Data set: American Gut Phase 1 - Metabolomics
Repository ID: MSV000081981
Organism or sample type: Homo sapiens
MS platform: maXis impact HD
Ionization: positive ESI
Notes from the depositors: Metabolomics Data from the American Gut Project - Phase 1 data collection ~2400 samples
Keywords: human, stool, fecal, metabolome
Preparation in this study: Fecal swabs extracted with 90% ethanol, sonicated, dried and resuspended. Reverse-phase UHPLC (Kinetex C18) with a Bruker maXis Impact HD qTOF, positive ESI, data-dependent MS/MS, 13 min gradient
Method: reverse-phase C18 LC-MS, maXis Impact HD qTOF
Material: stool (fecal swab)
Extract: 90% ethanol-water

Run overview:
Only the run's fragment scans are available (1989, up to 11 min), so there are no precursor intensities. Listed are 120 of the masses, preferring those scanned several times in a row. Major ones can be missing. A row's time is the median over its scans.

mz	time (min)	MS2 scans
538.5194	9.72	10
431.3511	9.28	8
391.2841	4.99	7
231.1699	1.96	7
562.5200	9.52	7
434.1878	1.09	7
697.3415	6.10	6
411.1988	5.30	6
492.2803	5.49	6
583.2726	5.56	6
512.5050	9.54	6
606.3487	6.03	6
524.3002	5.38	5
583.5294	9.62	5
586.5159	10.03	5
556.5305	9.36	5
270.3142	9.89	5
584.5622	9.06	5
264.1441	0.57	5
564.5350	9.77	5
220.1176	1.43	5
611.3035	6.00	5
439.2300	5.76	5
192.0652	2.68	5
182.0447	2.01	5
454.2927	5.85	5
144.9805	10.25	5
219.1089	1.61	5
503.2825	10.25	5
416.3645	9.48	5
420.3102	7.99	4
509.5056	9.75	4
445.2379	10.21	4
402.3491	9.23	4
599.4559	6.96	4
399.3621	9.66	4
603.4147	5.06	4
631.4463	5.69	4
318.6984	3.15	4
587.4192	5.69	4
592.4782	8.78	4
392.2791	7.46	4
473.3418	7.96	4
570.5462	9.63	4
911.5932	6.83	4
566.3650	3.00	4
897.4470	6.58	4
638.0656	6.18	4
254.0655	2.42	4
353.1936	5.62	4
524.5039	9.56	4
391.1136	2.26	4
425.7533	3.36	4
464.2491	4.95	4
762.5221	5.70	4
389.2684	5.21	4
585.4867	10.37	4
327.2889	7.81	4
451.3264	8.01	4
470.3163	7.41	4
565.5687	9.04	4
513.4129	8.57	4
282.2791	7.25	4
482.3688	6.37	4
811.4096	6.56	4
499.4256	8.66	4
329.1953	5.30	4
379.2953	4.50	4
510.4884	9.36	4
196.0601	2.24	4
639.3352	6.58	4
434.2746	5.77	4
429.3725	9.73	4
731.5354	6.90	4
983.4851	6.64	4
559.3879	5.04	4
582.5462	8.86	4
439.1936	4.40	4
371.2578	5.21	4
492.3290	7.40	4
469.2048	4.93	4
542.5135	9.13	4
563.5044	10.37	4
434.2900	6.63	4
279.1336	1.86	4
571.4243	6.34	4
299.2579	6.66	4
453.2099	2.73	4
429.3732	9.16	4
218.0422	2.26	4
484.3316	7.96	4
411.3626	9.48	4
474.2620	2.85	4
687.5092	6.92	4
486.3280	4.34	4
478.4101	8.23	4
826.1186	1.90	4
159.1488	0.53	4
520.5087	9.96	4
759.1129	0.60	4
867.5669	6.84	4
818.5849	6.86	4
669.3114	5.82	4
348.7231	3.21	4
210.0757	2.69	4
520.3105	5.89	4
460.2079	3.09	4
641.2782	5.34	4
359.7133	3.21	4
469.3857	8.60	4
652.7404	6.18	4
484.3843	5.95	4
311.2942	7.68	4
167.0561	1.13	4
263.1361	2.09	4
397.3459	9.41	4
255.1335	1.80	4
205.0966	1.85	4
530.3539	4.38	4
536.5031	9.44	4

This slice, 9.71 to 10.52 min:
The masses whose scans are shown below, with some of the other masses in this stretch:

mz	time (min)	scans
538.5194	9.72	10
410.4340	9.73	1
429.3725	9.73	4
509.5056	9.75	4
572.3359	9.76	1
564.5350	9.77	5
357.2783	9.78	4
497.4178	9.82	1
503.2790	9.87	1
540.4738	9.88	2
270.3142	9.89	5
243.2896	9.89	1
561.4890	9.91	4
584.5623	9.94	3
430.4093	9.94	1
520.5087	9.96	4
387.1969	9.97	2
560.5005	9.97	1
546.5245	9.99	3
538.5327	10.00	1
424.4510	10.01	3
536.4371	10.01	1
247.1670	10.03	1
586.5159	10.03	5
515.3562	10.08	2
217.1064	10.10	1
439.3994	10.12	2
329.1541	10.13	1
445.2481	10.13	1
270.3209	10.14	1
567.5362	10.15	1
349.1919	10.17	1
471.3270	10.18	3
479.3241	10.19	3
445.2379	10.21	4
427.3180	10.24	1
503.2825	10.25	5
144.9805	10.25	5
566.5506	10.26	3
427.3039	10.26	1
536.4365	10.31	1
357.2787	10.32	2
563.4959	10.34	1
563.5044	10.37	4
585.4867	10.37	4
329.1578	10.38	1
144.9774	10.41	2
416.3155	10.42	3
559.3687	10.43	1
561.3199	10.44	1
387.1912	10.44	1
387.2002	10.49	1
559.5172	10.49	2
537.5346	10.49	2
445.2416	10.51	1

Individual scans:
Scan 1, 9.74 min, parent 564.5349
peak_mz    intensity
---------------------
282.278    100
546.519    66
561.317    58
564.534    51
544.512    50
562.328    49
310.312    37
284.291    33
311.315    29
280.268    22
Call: Best ion formula, uncertain: C36H70NO3+.

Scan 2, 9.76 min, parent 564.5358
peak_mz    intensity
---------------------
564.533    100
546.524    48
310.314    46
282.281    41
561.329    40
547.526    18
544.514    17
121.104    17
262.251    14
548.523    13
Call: Neutral losses: H2O to 546.524. Peaks explained: 546.524 C36H68NO2+, 262.251 C18H32N+. Best ion formula, uncertain: C36H70NO3+.

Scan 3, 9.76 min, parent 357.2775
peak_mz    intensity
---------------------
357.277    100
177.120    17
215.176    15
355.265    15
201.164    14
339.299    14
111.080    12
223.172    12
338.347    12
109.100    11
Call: Composition C24H37O2+; not identified further. A better scan would help confirm this.

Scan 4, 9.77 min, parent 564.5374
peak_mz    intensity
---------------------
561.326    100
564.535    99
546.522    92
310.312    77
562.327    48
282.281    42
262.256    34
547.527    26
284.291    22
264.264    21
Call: Composition C36H70NO3+; not identified further. A better scan would help confirm this. Some main peaks are unassigned, so the spectrum may be mixed.

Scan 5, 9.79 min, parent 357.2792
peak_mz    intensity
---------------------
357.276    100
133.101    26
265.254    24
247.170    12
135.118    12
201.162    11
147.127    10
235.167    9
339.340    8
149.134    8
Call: Best ion formula, uncertain: C24H37O2+.

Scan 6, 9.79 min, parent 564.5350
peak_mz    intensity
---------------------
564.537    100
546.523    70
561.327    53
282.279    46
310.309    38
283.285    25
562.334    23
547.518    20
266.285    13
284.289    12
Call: Neutral losses: H2O to 546.523. No formula scored well. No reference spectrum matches.

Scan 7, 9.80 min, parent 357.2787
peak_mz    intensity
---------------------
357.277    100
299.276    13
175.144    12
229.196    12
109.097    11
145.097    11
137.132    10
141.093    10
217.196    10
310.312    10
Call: Composition C24H37O2+; not identified further. A better scan would help confirm this.

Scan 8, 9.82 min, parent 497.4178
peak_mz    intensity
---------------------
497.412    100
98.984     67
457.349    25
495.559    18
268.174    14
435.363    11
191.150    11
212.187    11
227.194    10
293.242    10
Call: No formula scored well. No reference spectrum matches.

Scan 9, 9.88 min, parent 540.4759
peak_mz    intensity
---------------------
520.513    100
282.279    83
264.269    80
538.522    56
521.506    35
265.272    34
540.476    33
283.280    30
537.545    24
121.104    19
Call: Assigned ions: 282.279 C18H36NO+, 264.269 C18H34N+. Best ion formula, uncertain: C36H62NO2+. Some main peaks are unassigned, so the spectrum may be mixed.

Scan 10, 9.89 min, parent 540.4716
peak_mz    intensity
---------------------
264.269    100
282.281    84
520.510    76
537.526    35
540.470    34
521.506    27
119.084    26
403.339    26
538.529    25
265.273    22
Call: By mass alone: 119.084 C9H11+. No formula scored well. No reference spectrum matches.

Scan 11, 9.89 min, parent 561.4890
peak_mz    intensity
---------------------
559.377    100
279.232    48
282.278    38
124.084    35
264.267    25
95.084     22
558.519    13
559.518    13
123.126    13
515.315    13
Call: Best ion formula, uncertain: C36H65O4+. Some main peaks are unassigned, so the spectrum may be mixed.

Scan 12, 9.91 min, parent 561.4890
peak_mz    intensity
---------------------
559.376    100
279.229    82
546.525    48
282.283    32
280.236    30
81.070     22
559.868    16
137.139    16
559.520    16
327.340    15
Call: Fragments: 279.229 C18H31O2+, 81.070 C6H9+. Best ion formula, uncertain: C36H65O4+.

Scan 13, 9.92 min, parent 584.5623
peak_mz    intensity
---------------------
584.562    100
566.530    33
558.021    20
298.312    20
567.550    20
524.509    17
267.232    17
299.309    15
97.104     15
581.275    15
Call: Best ion formula, uncertain: C36H74NO4+.

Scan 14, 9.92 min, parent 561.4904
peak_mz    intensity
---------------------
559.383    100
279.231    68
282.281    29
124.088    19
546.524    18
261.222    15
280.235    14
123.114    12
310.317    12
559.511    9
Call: Composition C36H65O4+; not identified further. A better scan would help confirm this.

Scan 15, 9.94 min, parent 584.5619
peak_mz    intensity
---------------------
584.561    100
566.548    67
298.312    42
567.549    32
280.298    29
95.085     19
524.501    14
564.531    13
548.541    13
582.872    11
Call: Neutral losses: H2O to 566.548, 2 H2O to 548.541. Composition C36H74NO4+; not identified further.

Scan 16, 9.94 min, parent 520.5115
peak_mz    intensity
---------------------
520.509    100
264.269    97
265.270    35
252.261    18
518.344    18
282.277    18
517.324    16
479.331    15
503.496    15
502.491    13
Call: Best ion formula, uncertain: C34H66NO2+.

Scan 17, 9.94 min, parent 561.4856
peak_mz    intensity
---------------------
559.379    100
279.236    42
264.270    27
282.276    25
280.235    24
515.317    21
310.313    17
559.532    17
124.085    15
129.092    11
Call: Best ion formula, uncertain: C36H65O4+. A better scan would help confirm this. Some main peaks are unassigned, so the spectrum may be mixed.

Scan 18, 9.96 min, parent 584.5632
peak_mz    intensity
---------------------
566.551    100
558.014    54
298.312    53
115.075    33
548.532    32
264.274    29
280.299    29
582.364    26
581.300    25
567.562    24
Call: Neutral losses: H2O to 566.551. No formula scored well. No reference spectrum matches.

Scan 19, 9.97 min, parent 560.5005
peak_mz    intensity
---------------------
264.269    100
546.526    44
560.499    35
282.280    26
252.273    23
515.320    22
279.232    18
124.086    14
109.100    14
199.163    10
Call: Tentatively the lipid Cer 36:4;O2 (C36H65NO3, [M+H]+). A better scan would help confirm this.

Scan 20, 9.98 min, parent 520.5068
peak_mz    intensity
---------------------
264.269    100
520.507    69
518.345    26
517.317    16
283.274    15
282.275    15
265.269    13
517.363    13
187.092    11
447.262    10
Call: Best ion formula, uncertain: C34H66NO2+.

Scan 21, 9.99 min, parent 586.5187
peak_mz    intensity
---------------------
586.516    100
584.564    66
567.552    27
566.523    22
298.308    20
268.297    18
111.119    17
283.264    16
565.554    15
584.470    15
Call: Best ion formula, uncertain: C38H68NO3+. A better scan would help confirm this.

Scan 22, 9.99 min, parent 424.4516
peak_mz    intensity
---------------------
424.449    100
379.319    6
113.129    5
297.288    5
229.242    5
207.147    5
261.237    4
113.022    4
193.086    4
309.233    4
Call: Best ion formula, uncertain: C28H58NO+. A better scan would help confirm this.

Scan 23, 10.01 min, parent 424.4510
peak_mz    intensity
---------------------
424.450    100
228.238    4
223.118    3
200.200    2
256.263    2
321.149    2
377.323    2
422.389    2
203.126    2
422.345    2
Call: Best ion formula, uncertain: C28H58NO+. A better scan would help confirm this.

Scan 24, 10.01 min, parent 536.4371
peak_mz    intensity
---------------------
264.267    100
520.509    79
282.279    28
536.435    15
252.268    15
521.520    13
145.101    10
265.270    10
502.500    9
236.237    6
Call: By mass alone: 145.101 C11H13+. No formula scored well. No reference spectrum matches.

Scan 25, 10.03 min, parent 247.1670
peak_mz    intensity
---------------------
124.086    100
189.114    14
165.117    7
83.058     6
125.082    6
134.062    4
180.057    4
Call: Fragment formulas: 189.114 C10H13N4+, 125.082 C5H9N4+, 124.086 C6H10N3+. Best ion formula, uncertain: C12H19N6+.

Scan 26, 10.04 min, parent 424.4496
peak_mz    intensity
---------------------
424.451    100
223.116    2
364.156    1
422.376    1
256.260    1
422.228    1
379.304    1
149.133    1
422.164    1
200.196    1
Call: Best ion formula, uncertain: C28H58NO+. A better scan would help confirm this.

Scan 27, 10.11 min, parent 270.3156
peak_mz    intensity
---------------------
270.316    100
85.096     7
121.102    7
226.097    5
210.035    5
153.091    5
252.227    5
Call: Best ion formula, uncertain: C18H40N+.

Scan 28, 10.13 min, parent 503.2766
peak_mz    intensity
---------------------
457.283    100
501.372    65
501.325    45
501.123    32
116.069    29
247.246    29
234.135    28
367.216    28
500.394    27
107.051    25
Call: By mass alone: 116.069 C5H10NO2+. No formula scored well. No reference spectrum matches.

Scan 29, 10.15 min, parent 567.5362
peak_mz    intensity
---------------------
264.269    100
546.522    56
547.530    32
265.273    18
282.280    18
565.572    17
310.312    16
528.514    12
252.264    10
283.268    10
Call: Best ion formula, uncertain: C36H71O4+. A better scan would help confirm this. Some main peaks are unassigned, so the spectrum may be mixed.

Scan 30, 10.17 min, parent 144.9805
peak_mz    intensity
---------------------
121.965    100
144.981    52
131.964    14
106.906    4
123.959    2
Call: Likely inorganic or metal-containing ion.

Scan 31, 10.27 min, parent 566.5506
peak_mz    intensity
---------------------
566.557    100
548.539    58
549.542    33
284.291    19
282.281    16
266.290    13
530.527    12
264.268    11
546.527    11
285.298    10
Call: Neutral losses: H2O to 548.539, 2 H2O to 530.527. No formula scored well. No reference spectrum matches.

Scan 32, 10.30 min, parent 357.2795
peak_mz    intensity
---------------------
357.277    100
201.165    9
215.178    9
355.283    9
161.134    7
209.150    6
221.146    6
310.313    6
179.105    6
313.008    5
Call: Composition C24H37O2+; not identified further. A better scan would help confirm this.

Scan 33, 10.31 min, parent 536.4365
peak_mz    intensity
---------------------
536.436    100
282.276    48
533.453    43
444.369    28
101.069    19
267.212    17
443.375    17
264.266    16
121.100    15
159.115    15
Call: By mass alone: 159.115 C12H15+, 121.100 C9H13+. No formula scored well. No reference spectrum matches.

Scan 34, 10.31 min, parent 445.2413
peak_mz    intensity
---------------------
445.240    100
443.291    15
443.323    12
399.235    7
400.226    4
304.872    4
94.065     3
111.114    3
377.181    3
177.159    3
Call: Neutral losses: CH2O2 to 399.235. By mass alone: 94.065 C6H8N+. No formula scored well. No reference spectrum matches.

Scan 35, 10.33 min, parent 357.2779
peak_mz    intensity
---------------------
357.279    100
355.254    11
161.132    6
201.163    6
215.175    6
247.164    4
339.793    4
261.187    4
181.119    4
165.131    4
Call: Composition C24H37O2+; not identified further. A better scan would help confirm this.

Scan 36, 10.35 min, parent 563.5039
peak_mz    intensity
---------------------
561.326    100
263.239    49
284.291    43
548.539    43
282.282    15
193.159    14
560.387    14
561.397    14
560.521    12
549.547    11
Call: Best ion formula, uncertain: C36H67O4+. Some main peaks are unassigned, so the spectrum may be mixed.

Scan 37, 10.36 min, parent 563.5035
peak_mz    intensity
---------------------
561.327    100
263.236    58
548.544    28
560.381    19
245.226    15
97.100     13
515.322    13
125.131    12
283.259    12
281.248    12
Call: Fragments: 263.236 C18H31O+, 245.226 C18H29+, 97.100 C7H13+. Best ion formula, uncertain: C36H67O4+. Some main peaks are unassigned, so the spectrum may be mixed.

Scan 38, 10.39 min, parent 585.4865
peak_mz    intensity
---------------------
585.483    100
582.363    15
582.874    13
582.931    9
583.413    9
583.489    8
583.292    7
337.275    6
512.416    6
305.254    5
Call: Best ion formula, uncertain: C38H65O4+. A better scan would help confirm this.

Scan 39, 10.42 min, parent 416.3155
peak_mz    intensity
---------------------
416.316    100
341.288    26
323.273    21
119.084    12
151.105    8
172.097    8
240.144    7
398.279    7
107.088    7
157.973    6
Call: Composition C26H42NO3+; not identified further.

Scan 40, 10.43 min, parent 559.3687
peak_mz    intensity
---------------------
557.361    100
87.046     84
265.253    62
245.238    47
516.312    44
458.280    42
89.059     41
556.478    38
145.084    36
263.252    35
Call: By mass alone: 89.059 C4H9O2+. Possible markers: 89.059 (polyethylene glycol unit). No formula scored well. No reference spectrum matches.

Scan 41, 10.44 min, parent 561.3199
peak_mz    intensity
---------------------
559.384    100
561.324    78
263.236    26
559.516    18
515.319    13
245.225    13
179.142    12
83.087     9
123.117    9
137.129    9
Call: By mass alone: 123.117 C9H15+. No formula scored well. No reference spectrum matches.

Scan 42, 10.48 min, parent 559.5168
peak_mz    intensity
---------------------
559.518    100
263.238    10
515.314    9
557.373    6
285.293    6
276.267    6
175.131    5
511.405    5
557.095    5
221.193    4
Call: Best ion formula, uncertain: C34H68N2NaO2+. This ion alone may not settle the call.

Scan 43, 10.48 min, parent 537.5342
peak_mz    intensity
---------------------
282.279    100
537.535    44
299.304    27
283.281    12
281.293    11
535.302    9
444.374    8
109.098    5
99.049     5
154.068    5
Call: C34H69N2O2+; most likely C34H68N2O2 as [M+H]+. No structure assigned. A better scan would help confirm this.
Possible structures for C34H68N2O2 [M+H]+ (probability):
  0.45 N-[2-(hexadecanoylamino)ethyl]hexadecanamide, CCCCCCCCCCCCCCCC(=O)NCCNC(=O)CCCCCCCCCCCCCCC
  0.55 not listed

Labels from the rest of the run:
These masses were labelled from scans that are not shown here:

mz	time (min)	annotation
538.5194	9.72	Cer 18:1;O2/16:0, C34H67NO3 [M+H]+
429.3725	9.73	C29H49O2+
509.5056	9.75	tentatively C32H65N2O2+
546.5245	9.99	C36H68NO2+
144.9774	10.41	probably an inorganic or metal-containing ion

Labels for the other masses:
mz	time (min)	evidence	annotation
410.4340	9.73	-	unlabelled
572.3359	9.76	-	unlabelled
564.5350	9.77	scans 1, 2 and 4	tentatively C36H70NO3+
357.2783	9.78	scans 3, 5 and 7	probably C24H37O2+
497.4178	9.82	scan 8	unlabelled
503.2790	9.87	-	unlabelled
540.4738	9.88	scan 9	tentatively C36H62NO2+ (the spectrum may be mixed)
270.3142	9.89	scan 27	tentatively C18H40N+
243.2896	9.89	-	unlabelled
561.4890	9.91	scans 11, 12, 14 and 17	tentatively C36H65O4+ (the spectrum may be mixed)
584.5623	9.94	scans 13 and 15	tentatively C36H74NO4+
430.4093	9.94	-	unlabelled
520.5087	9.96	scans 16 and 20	tentatively C34H66NO2+
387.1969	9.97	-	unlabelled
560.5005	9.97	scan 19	tentatively Cer 36:4;O2, C36H65NO3 [M+H]+
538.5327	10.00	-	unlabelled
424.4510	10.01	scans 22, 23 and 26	tentatively C28H58NO+
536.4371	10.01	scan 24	unlabelled
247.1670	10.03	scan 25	tentatively C12H19N6+
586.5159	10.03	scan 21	tentatively C38H68NO3+
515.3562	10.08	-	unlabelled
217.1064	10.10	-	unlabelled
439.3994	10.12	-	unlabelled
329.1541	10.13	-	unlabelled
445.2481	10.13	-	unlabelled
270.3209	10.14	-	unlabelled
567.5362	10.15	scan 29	tentatively C36H71O4+ (the spectrum may be mixed)
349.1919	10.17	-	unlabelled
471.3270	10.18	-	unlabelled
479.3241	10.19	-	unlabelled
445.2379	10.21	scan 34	unlabelled
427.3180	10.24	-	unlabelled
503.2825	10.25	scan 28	unlabelled
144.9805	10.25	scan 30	probably an inorganic or metal-containing ion
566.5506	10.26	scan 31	unlabelled
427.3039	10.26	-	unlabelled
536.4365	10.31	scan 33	unlabelled
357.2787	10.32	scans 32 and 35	probably C24H37O2+
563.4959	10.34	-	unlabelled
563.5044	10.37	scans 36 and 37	tentatively C36H67O4+ (the spectrum may be mixed)
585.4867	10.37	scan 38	tentatively C38H65O4+
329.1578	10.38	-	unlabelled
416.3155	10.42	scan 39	probably C26H42NO3+
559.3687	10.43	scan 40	unlabelled
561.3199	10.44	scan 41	unlabelled
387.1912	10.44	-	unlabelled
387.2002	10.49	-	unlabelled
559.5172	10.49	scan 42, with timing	probably [M+Na]+ of the molecule that gives 537.5346 (C34H68N2O2)
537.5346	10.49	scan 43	probably C34H68N2O2 [M+H]+
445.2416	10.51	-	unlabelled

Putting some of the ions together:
- At 10.49 min, 2 masses probably come from one molecule, C34H68N2O2: 537.5346 [M+H]+ and 559.5172 [M+Na]+.